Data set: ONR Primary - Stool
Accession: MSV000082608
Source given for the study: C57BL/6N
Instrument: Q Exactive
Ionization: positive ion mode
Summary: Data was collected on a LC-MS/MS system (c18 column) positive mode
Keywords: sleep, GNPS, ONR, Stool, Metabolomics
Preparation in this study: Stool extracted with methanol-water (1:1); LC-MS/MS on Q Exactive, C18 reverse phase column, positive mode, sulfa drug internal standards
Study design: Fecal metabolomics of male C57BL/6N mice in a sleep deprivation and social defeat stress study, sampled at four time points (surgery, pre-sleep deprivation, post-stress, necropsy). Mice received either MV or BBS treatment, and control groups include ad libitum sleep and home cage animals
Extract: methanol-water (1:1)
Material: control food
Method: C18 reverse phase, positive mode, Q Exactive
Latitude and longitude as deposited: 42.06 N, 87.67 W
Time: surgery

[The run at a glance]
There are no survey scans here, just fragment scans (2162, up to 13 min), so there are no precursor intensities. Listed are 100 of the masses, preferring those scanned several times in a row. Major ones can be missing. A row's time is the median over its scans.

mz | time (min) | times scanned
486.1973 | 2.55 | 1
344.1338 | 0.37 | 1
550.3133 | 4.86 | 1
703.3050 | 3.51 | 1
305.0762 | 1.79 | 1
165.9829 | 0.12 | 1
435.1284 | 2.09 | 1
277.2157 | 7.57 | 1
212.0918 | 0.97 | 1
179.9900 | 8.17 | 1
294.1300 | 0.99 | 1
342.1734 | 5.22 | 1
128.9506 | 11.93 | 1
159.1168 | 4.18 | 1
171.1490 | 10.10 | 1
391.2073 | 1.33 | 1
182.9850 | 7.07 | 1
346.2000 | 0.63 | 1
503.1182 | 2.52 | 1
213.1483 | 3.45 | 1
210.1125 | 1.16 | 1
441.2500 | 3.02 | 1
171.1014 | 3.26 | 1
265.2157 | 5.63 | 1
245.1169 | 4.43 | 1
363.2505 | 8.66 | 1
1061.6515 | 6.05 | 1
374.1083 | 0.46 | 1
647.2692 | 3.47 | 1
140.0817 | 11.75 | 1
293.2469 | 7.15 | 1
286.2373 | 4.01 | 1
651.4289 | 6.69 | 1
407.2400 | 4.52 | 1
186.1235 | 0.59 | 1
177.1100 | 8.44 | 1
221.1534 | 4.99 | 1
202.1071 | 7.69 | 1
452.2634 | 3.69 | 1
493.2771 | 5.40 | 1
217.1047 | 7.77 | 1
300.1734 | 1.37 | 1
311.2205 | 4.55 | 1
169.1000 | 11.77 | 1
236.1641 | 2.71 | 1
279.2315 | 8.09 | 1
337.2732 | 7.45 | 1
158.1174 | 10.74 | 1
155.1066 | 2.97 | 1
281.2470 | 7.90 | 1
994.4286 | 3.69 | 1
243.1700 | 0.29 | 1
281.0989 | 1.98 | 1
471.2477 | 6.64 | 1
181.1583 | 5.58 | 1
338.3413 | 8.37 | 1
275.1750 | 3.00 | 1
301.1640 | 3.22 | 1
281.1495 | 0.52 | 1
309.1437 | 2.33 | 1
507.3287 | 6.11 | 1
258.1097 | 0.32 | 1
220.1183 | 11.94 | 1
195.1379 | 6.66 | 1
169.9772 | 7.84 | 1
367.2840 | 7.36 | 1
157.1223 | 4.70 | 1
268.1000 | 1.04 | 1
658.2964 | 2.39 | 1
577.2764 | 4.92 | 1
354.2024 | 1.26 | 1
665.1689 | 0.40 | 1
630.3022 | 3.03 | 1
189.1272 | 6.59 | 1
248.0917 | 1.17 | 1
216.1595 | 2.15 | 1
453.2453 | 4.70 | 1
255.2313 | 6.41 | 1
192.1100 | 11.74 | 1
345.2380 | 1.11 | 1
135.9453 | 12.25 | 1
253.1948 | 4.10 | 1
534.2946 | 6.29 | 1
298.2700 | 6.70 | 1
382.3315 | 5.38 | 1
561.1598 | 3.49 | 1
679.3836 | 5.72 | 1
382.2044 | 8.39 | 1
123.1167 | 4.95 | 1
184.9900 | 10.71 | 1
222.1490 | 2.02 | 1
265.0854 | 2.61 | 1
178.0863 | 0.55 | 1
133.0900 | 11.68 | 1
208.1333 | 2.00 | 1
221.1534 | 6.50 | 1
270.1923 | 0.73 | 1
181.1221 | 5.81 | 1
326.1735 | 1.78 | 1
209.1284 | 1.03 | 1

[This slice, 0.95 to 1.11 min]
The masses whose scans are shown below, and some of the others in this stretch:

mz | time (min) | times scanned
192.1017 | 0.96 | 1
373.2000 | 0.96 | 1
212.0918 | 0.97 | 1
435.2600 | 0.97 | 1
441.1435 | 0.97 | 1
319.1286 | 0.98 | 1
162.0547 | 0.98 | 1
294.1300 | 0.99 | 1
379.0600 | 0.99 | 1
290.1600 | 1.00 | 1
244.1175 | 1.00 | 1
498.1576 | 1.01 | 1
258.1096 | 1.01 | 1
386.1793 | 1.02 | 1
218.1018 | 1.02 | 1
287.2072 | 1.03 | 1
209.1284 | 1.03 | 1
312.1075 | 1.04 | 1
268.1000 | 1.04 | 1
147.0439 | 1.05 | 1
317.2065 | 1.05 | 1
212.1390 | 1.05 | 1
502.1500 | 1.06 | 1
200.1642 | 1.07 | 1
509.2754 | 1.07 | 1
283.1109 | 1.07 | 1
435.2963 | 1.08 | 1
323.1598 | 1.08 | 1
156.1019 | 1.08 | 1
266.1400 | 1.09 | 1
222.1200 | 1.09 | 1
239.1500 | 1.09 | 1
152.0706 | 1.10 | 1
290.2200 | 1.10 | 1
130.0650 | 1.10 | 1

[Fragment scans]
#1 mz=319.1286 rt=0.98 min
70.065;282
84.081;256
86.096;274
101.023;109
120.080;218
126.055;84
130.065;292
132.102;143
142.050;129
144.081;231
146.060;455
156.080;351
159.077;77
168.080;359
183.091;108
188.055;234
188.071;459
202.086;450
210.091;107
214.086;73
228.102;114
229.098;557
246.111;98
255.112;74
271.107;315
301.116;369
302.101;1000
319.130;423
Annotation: C16H19N2O5+; most likely C16H18N2O5 as [M+H]+. No structure assigned. Confidence 0.94.
Annotated peaks: 70.065 = C4H8N+; 84.081 = C5H10N+; 86.096 = C5H12N+; 101.023 = C4H5O3+; 120.080 = C8H10N+ (loss of C8H9NO5); 126.055 = C6H8NO2+ (loss of C10H11NO3); 130.065 = C9H8N+ (loss of C7H11NO5); 132.102 = C6H14NO2+ (loss of C10H5NO3); 142.050 = C6H8NO3+ (loss of C10H11NO2); 144.081 = C10H10N+ (loss of C6H9NO5); 146.060 = C9H8NO+ (loss of C7H11NO4); 156.080 = C11H10N+ (loss of C5H9NO5); 159.077 = C6H11N2O3+ (loss of C10H8O2); 168.080 = C12H10N+ (loss of C4H9NO5); 183.091 = C12H11N2+ (loss of C4H8O5); 188.055 = C7H10NO5+ (loss of C9H9N); 188.071 = C11H10NO2+ (loss of C5H9NO3); 202.086 = C12H12NO2+ (loss of C4H7NO3); 210.091 = C14H12NO+ (loss of C2H7NO4); 214.086 = C13H12NO2+ (loss of C3H7NO3); 228.102 = C14H14NO2+ (loss of C2H5NO3); 229.098 = C13H13N2O2+ (loss of C3H6O3); 255.112 = C15H15N2O2+ (loss of CH2O2 + H2O); 271.107 = C15H15N2O3+ (loss of CH4O2); 302.101 = C16H16NO5+ (loss of NH3); 319.130 = C16H19N2O5+ precursor

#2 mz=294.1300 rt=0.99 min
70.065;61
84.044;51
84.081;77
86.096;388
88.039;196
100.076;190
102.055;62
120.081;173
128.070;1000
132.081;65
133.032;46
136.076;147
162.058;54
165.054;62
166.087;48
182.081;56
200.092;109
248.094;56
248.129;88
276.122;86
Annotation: Ranked ion formulas (unconfirmed): C10H20N3O7+, score 0.58; C11H24N3O2S2+, score 0.12. Top candidate: [M+H]+ of C10H19N3O7. Assuming C10H20N3O7+: assigned ions: 200.092 C9H14NO4+, 182.081 C9H12NO3+, 166.087 C9H12NO2+, 165.054 C9H9O3+, 136.076 C8H10NO+, 132.081 C9H10N+, 128.070 C6H10NO2+, 120.081 C8H10N+, 102.055 C4H8NO2+, 100.076 C5H10NO+, 88.039 C3H6NO2+, 86.096 C5H12N+, 84.081 C5H10N+, 84.044 C4H6NO+, 70.065 C4H8N+.

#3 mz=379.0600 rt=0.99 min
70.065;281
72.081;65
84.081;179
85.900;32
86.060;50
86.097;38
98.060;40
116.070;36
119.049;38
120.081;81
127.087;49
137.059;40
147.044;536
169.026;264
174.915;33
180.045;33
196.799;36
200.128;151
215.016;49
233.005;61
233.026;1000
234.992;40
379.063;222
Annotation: Fragments with one fitting formula: 120.081 C8H10N+, 84.081 C5H10N+, 72.081 C4H10N+, 70.065 C4H8N+.

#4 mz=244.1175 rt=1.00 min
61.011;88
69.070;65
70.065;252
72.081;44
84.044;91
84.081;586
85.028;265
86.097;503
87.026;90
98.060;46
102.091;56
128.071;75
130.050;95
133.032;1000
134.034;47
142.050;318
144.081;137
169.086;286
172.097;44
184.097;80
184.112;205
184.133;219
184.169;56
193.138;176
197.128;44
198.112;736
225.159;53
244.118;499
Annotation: Tentative composition C11H18NO5+. Confidence 0.67.
Annotated peaks: 69.070 = C5H9+ (loss of C6H9NO5); 70.065 = C4H8N+ (loss of C7H10O5); 72.081 = C4H10N+ (loss of C7H8O5); 84.044 = C4H6NO+ (loss of C7H12O4); 84.081 = C5H10N+ (loss of C6H8O5); 85.028 = C4H5O2+ (loss of C7H13NO3); 86.097 = C5H12N+ (loss of C6H6O5); 98.060 = C5H8NO+ (loss of C6H10O4); 102.091 = C5H12NO+ (loss of C6H6O4); 128.071 = C6H10NO2+ (loss of C5H8O3); 130.050 = C5H8NO3+ (loss of C6H10O2); 142.050 = C6H8NO3+ (loss of C5H10O2); 144.081 = C10H10N+; 169.086 = C9H13O3+ (loss of C2H5NO2); 172.097 = C8H14NO3+ (loss of C3H4O2); 184.097 = C9H14NO3+ (loss of C2H4O2); 198.112 = C10H16NO3+ (loss of CH2O2); 244.118 = C11H18NO5+ precursor

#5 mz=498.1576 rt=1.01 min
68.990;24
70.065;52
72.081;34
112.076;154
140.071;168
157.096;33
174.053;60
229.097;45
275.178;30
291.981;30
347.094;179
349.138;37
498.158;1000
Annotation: Tentative composition C20H29NNaO12+. Confidence 0.60.
Possible structures for C20H29NO12 [M+Na]+ (probability): CC(=O)Nc1ccc(OC2OC(CO)C(OC3OC(CO)C(O)C(O)C3O)C(O)C2O)cc1 0.09; NC(=O)C(OC1OC(COC2OC(CO)C(O)C(O)C2O)C(O)C(O)C1O)c1ccccc1 0.07; CC(=O)Nc1ccc(OC2OC(COC3OC(CO)C(O)C(O)C3O)C(O)C(O)C2O)cc1 (in silico) 0.03; not listed 0.81
Annotated peaks: 70.065 = C4H8N+; 72.081 = C4H10N+; 112.076 = C6H10NO+; 140.071 = C7H10NO2+; 174.053 = C8H9NNaO2+; 347.094 = C12H20NaO10+ (loss of C8H9NO2); 498.158 = C20H29NNaO12+ precursor

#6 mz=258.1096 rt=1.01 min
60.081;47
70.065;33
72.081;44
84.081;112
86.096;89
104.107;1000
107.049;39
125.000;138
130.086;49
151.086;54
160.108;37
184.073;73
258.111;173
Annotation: [M]+ of C8H21NO6P. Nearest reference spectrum Glycero-3-phosphocholine, C[N+](C)(C)CCOP(=O)(O)OCC(O)CO; the fit is partial, so an isomer is as likely.
Annotated peaks: 60.081 = C3H10N+ (loss of C5H11O6P); 86.096 = C5H12N+ (loss of C3H9O6P); 104.107 = C5H14NO+ (loss of C3H7O5P); 125.000 = C2H6O4P+ (loss of C6H15NO2); 184.073 = C5H15NO4P+ (loss of C3H6O2); 258.111 = C8H21NO6P+ precursor

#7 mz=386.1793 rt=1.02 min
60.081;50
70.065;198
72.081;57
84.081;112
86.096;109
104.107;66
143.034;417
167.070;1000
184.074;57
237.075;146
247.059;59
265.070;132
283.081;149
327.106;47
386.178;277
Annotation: Fragments with one fitting formula: 143.034 C6H7O4+, 104.107 C5H14NO+, 86.096 C5H12N+, 84.081 C5H10N+, 72.081 C4H10N+, 70.065 C4H8N+, 60.081 C3H10N+. Ranked ion formulas (unconfirmed): C18H28NO8+, score 0.23.

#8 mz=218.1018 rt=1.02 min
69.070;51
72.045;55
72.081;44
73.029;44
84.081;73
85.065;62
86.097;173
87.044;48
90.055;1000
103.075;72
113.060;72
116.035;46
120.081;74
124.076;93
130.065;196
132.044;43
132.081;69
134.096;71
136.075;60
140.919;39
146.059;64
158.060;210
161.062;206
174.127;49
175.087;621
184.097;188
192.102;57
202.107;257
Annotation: Tentative composition C9H16NO5+.

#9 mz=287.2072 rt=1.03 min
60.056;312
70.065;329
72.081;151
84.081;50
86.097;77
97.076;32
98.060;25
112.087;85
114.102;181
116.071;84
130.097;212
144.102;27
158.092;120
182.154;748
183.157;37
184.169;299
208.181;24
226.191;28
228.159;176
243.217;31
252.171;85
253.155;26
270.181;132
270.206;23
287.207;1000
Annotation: C13H27N4O3+; most likely C13H26N4O3 as [M+H]+. No structure assigned. Confidence 0.98.
Annotated peaks: 70.065 = C4H8N+; 72.081 = C4H10N+; 84.081 = C5H10N+; 86.097 = C5H12N+; 97.076 = C5H9N2+ (loss of C8H18N2O3); 112.087 = C5H10N3+ (loss of C8H17NO3); 114.102 = C5H12N3+ (loss of C8H15NO3); 116.071 = C5H10NO2+ (loss of C8H17N3O); 130.097 = C5H12N3O+ (loss of C8H15NO2); 158.092 = C6H12N3O2+ (loss of C7H15NO); 182.154 = C11H20NO+ (loss of C2H7N3O2); 184.169 = C11H22NO+ (loss of C2H5N3O2); 228.159 = C12H22NO3+ (loss of CH5N3); 243.217 = C12H27N4O+ (loss of CO2); 252.171 = C13H22N3O2+ (loss of H2O + NH3); 270.181 = C13H24N3O3+ (loss of NH3); 287.207 = C13H27N4O3+ precursor

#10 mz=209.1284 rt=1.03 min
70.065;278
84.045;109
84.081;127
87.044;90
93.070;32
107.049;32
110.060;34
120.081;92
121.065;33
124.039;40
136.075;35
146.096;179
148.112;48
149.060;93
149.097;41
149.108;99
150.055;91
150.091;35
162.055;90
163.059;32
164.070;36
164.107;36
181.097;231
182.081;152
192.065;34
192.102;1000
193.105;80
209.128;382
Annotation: The ion is C11H17N2O2+. Confidence 0.96.
Annotated peaks: 70.065 = C4H8N+ (loss of C7H9NO2); 84.045 = C4H6NO+ (loss of C7H11NO); 84.081 = C5H10N+ (loss of C6H7NO2); 87.044 = C4H7O2+ (loss of C7H10N2); 120.081 = C8H10N+ (loss of C3H7NO2); 146.096 = C10H12N+ (loss of CH5NO2); 148.112 = C10H14N+ (loss of CH3NO2); 149.060 = C9H9O2+ (loss of C2H8N2); 149.097 = C10H13O+ (loss of CH4N2O); 149.108 = C9H13N2+ (loss of C2H4O2); 150.055 = C8H8NO2+ (loss of C3H9N); 181.097 = C9H13N2O2+ (loss of C2H4); 192.102 = C11H14NO2+ (loss of NH3); 209.128 = C11H17N2O2+ precursor

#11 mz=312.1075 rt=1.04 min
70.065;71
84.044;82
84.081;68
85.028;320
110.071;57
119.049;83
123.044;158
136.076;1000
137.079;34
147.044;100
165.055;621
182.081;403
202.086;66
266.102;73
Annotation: Level 3: related to the [M+H]+ ion of alpha-Glutamyl-Tyrosine, NC(CCC(=O)O)C(=O)NC(Cc1ccc(O)cc1)C(=O)O, with +O -HN (+0.9840 Da). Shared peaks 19, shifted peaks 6. So [M+H]+ of C14H17NO7. Reads as NH replaced by O (such as amide to acid). The scaffold is a hypothesis.
Annotated peaks: 84.044 = C4H6NO+; 84.081 = C5H10N+; 85.028 = C4H5O2+; 119.049 = C8H7O+ (loss of C6H11NO6); 123.044 = C7H7O2+ (loss of C7H11NO5); 136.076 = C8H10NO+ (loss of C6H8O6); 147.044 = C9H7O2+ (loss of C5H11NO5); 165.055 = C9H9O3+ (loss of C5H9NO4); 182.081 = C9H12NO3+ (loss of C5H6O4); 202.086 = C12H12NO2+ (loss of C2H6O5)

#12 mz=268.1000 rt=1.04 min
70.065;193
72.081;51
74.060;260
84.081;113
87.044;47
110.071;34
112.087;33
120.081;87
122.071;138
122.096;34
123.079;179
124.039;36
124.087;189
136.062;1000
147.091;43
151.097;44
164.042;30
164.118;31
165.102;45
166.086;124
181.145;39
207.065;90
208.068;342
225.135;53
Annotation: Fragments with one fitting formula: 120.081 C8H10N+, 84.081 C5H10N+, 74.060 C3H8NO+, 72.081 C4H10N+, 70.065 C4H8N+.

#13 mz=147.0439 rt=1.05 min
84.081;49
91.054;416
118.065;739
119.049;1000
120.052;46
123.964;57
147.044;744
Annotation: The ion is C9H7O2+. Confidence 1.00.
Annotated peaks: 91.054 = C7H7+ (loss of C2O2); 119.049 = C8H7O+ (loss of CO); 147.044 = C9H7O2+ precursor

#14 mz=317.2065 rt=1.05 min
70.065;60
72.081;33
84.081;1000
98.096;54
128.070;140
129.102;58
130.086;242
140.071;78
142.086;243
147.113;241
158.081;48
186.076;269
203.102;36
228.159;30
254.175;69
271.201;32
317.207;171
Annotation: C15H29N2O5+; most likely C15H28N2O5 as [M+H]+. No structure assigned. Confidence 0.78.
Possible structures for C15H28N2O5 [M+H]+ (probability): 9-[[(5S)-5-amino-5-carboxypentyl]amino]-9-oxononanoic acid, NC(CCCCNC(=O)CCCCCCCC(=O)O)C(=O)O 0.13; 9-[[(1S)-5-amino-1-carboxypentyl]amino]-9-oxononanoic acid, NCCCCC(NC(=O)CCCCCCCC(=O)O)C(=O)O (in silico) 0.04; not listed 0.83
Annotated peaks: 70.065 = C4H8N+; 84.081 = C5H10N+; 98.096 = C6H12N+; 128.070 = C6H10NO2+ (loss of C9H19NO3); 129.102 = C6H13N2O+ (loss of C9H16O4); 130.086 = C6H12NO2+ (loss of C9H17NO3); 140.071 = C7H10NO2+ (loss of C8H19NO3); 142.086 = C7H12NO2+ (loss of C8H17NO3); 147.113 = C6H15N2O2+ (loss of C9H14O3); 158.081 = C7H12NO3+ (loss of C8H17NO2); 186.076 = C8H12NO4+ (loss of C7H17NO); 254.175 = C14H24NO3+ (loss of CH5NO2); 317.207 = C15H29N2O5+ precursor

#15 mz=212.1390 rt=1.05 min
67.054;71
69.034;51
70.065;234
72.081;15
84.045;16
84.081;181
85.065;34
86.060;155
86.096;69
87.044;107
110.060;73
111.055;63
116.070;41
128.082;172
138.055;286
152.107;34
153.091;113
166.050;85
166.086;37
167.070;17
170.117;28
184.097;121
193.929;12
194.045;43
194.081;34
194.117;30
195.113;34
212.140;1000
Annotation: C10H18N3O2+; most likely C10H17N3O2 as [M+H]+. No structure assigned. Confidence 0.75.
Possible structures for C10H17N3O2 [M+H]+ (probability): C#CCCCOC(=O)CCCN=C(N)N (in silico) 0.12; not listed 0.88
Annotated peaks: 67.054 = C5H7+ (loss of C5H11N3O2); 69.034 = C4H5O+ (loss of C6H13N3O); 70.065 = C4H8N+ (loss of C6H10N2O2); 72.081 = C4H10N+ (loss of C6H8N2O2); 84.045 = C4H6NO+ (loss of C6H12N2O); 84.081 = C5H10N+ (loss of C5H8N2O2); 85.065 = C5H9O+ (loss of C5H9N3O); 86.060 = C4H8NO+ (loss of C6H10N2O); 86.096 = C5H12N+ (loss of C5H6N2O2); 87.044 = C4H7O2+ (loss of C6H11N3); 110.060 = C6H8NO+ (loss of C4H10N2O); 111.055 = C5H7N2O+ (loss of C5H11NO); 116.070 = C5H10NO2+ (loss of C5H8N2); 128.082 = C5H10N3O+ (loss of C5H8O); 138.055 = C7H8NO2+ (loss of C3H10N2); 152.107 = C9H14NO+ (loss of CH4N2O); 153.091 = C9H13O2+ (loss of CH5N3); 166.086 = C9H12NO2+ (loss of CH6N2); 170.117 = C9H16NO2+ (loss of CH2N2); 195.113 = C10H15N2O2+ (loss of NH3); 212.140 = C10H18N3O2+ precursor

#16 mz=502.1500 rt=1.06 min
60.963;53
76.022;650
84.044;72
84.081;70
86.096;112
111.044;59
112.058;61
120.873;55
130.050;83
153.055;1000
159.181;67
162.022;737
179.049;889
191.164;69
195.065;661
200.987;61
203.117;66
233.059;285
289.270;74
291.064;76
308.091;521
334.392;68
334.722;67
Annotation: C20H28N3O10S+; most likely C20H27N3O10S as [M+H]+. No structure assigned. Confidence 0.98.
Annotated peaks: 76.022 = C2H6NS+; 84.044 = C4H6NO+; 84.081 = C5H10N+; 86.096 = C5H12N+; 111.044 = C6H7O2+; 130.050 = C5H8NO3+; 153.055 = C8H9O3+; 162.022 = C5H8NO3S+; 191.164 = C10H23O3+; 195.065 = C10H11O4+

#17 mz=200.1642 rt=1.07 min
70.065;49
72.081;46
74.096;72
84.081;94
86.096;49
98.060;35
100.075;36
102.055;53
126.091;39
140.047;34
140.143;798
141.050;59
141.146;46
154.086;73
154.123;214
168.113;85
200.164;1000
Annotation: The ion is C11H22NO2+. Confidence 0.98.
Annotated peaks: 70.065 = C4H8N+ (loss of C7H14O2); 72.081 = C4H10N+ (loss of C7H12O2); 74.096 = C4H12N+ (loss of C7H10O2); 84.081 = C5H10N+ (loss of C6H12O2); 86.096 = C5H12N+ (loss of C6H10O2); 98.060 = C5H8NO+ (loss of C6H14O); 100.075 = C5H10NO+ (loss of C6H12O); 102.055 = C4H8NO2+ (loss of C7H14); 126.091 = C7H12NO+ (loss of C4H10O); 140.143 = C9H18N+ (loss of C2H4O2); 154.123 = C9H16NO+ (loss of C2H6O); 200.164 = C11H22NO2+ precursor

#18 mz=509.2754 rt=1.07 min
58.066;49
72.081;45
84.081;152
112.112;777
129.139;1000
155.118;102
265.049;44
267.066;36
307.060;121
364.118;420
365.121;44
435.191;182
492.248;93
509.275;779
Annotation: C28H37N4O5+; most likely C28H36N4O5 as [M+H]+. No structure assigned. Confidence 0.98.
Annotated peaks: 58.066 = C3H8N+; 72.081 = C4H10N+; 84.081 = C5H10N+; 112.112 = C7H14N+; 129.139 = C7H17N2+; 155.118 = C8H15N2O+; 265.049 = C16H9O4+; 307.060 = C18H11O5+; 364.118 = C21H18NO5+ (loss of C7H19N3); 435.191 = C25H27N2O5+ (loss of C3H10N2); 492.248 = C28H34N3O5+ (loss of NH3); 509.275 = C28H37N4O5+ precursor

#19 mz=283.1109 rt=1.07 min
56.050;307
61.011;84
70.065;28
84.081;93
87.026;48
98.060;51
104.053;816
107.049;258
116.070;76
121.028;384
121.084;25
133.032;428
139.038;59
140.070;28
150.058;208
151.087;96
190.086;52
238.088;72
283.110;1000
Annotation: C13H19N2O3S+; most likely C13H18N2O3S as [M+H]+. No structure assigned. Confidence 0.77.
Possible structures for C13H18N2O3S [M+H]+ (probability): N-(benzylcarbamoyl)-methionine, CSCCC(NC(=O)NCc1ccccc1)C(=O)O 0.14; CSCCC(NC(=O)Nc1ccc(C)cc1)C(=O)O 0.14; CSCCC(NC(=O)Nc1cccc(C)c1)C(=O)O 0.04; CSCCC(NC(=O)Nc1ccccc1C)C(=O)O 0.03; not listed 0.65
Annotated peaks: 56.050 = C3H6N+; 61.011 = C2H5S+; 84.081 = C5H10N+ (loss of C8H9NO3S); 87.026 = C4H7S+ (loss of C9H12N2O3); 98.060 = C5H8NO+ (loss of C8H11NO2S); 104.053 = C4H10NS+ (loss of C9H9NO3); 107.049 = C7H7O+ (loss of C6H12N2O2S); 116.070 = C5H10NO2+ (loss of C8H9NOS); 121.028 = C7H5O2+ (loss of C6H14N2OS); 133.032 = C5H9O2S+ (loss of C8H10N2O); 139.038 = C7H7O3+ (loss of C6H12N2S); 150.058 = C5H12NO2S+ (loss of C8H7NO); 151.087 = C8H11N2O+ (loss of C5H8O2S); 190.086 = C11H12NO2+ (loss of C2H7NOS); 283.110 = C13H19N2O3S+ precursor

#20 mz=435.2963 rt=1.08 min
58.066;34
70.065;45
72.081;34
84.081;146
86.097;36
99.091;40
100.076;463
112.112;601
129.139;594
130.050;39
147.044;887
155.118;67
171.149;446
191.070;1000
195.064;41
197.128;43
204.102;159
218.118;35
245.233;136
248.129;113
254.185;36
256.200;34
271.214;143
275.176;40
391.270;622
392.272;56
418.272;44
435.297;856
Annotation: Best formula C23H38N4O4 as [M+H]+; not identified further.
Annotated peaks: 70.065 = C4H8N+; 84.081 = C5H10N+; 100.076 = C5H10NO+; 112.112 = C7H14N+; 129.139 = C7H17N2+; 147.044 = C9H7O2+; 155.118 = C8H15N2O+; 171.149 = C9H19N2O+; 191.070 = C11H11O3+; 195.064 = C10H11O4+; 197.128 = C10H17N2O2+; 204.102 = C12H14NO2+; 245.233 = C12H29N4O+ (loss of C11H10O3); 248.129 = C14H18NO3+ (loss of C9H21N3O); 271.214 = C13H27N4O2+ (loss of C10H12O2); 275.176 = C16H23N2O2+ (loss of C7H16N2O2); 391.270 = C21H35N4O3+ (loss of C2H4O); 435.297 = C23H39N4O4+ precursor

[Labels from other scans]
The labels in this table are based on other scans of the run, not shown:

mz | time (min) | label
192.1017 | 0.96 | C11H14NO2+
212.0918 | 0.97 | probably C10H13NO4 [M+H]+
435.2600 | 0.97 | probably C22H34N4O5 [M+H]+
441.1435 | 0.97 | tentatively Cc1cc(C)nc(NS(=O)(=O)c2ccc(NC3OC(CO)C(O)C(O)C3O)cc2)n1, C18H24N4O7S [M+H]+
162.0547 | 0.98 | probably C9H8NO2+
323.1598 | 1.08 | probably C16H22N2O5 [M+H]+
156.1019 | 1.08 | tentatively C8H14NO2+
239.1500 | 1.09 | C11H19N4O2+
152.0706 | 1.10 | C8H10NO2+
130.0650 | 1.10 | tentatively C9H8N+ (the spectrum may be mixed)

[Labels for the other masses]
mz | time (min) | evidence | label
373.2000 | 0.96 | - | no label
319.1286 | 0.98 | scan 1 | probably C16H18N2O5 [M+H]+
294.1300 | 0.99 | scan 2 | no label
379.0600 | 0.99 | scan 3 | no label
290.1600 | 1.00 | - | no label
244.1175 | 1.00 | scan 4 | tentatively C11H18NO5+
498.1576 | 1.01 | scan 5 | tentatively C20H29NNaO12+
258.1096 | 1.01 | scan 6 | tentatively Glycero-3-phosphocholine or an isomer, C8H21NO6P [M]+
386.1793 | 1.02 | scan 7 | no label
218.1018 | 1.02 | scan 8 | tentatively C9H16NO5+
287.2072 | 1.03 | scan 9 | probably C13H26N4O3 [M+H]+
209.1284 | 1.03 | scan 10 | C11H17N2O2+
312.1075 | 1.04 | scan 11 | probably C14H17NO7 [M+H]+
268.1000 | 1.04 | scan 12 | no label
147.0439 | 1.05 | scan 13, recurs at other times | C9H7O2+ (perhaps background, or a peak's tail)
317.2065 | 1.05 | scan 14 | probably C15H28N2O5 [M+H]+
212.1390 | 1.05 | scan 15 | probably C10H17N3O2 [M+H]+
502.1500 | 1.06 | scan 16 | probably C20H27N3O10S [M+H]+
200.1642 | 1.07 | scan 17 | C11H22NO2+
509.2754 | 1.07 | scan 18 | probably C28H36N4O5 [M+H]+
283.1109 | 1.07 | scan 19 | probably C13H18N2O3S [M+H]+
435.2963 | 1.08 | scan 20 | probably C23H38N4O4 [M+H]+
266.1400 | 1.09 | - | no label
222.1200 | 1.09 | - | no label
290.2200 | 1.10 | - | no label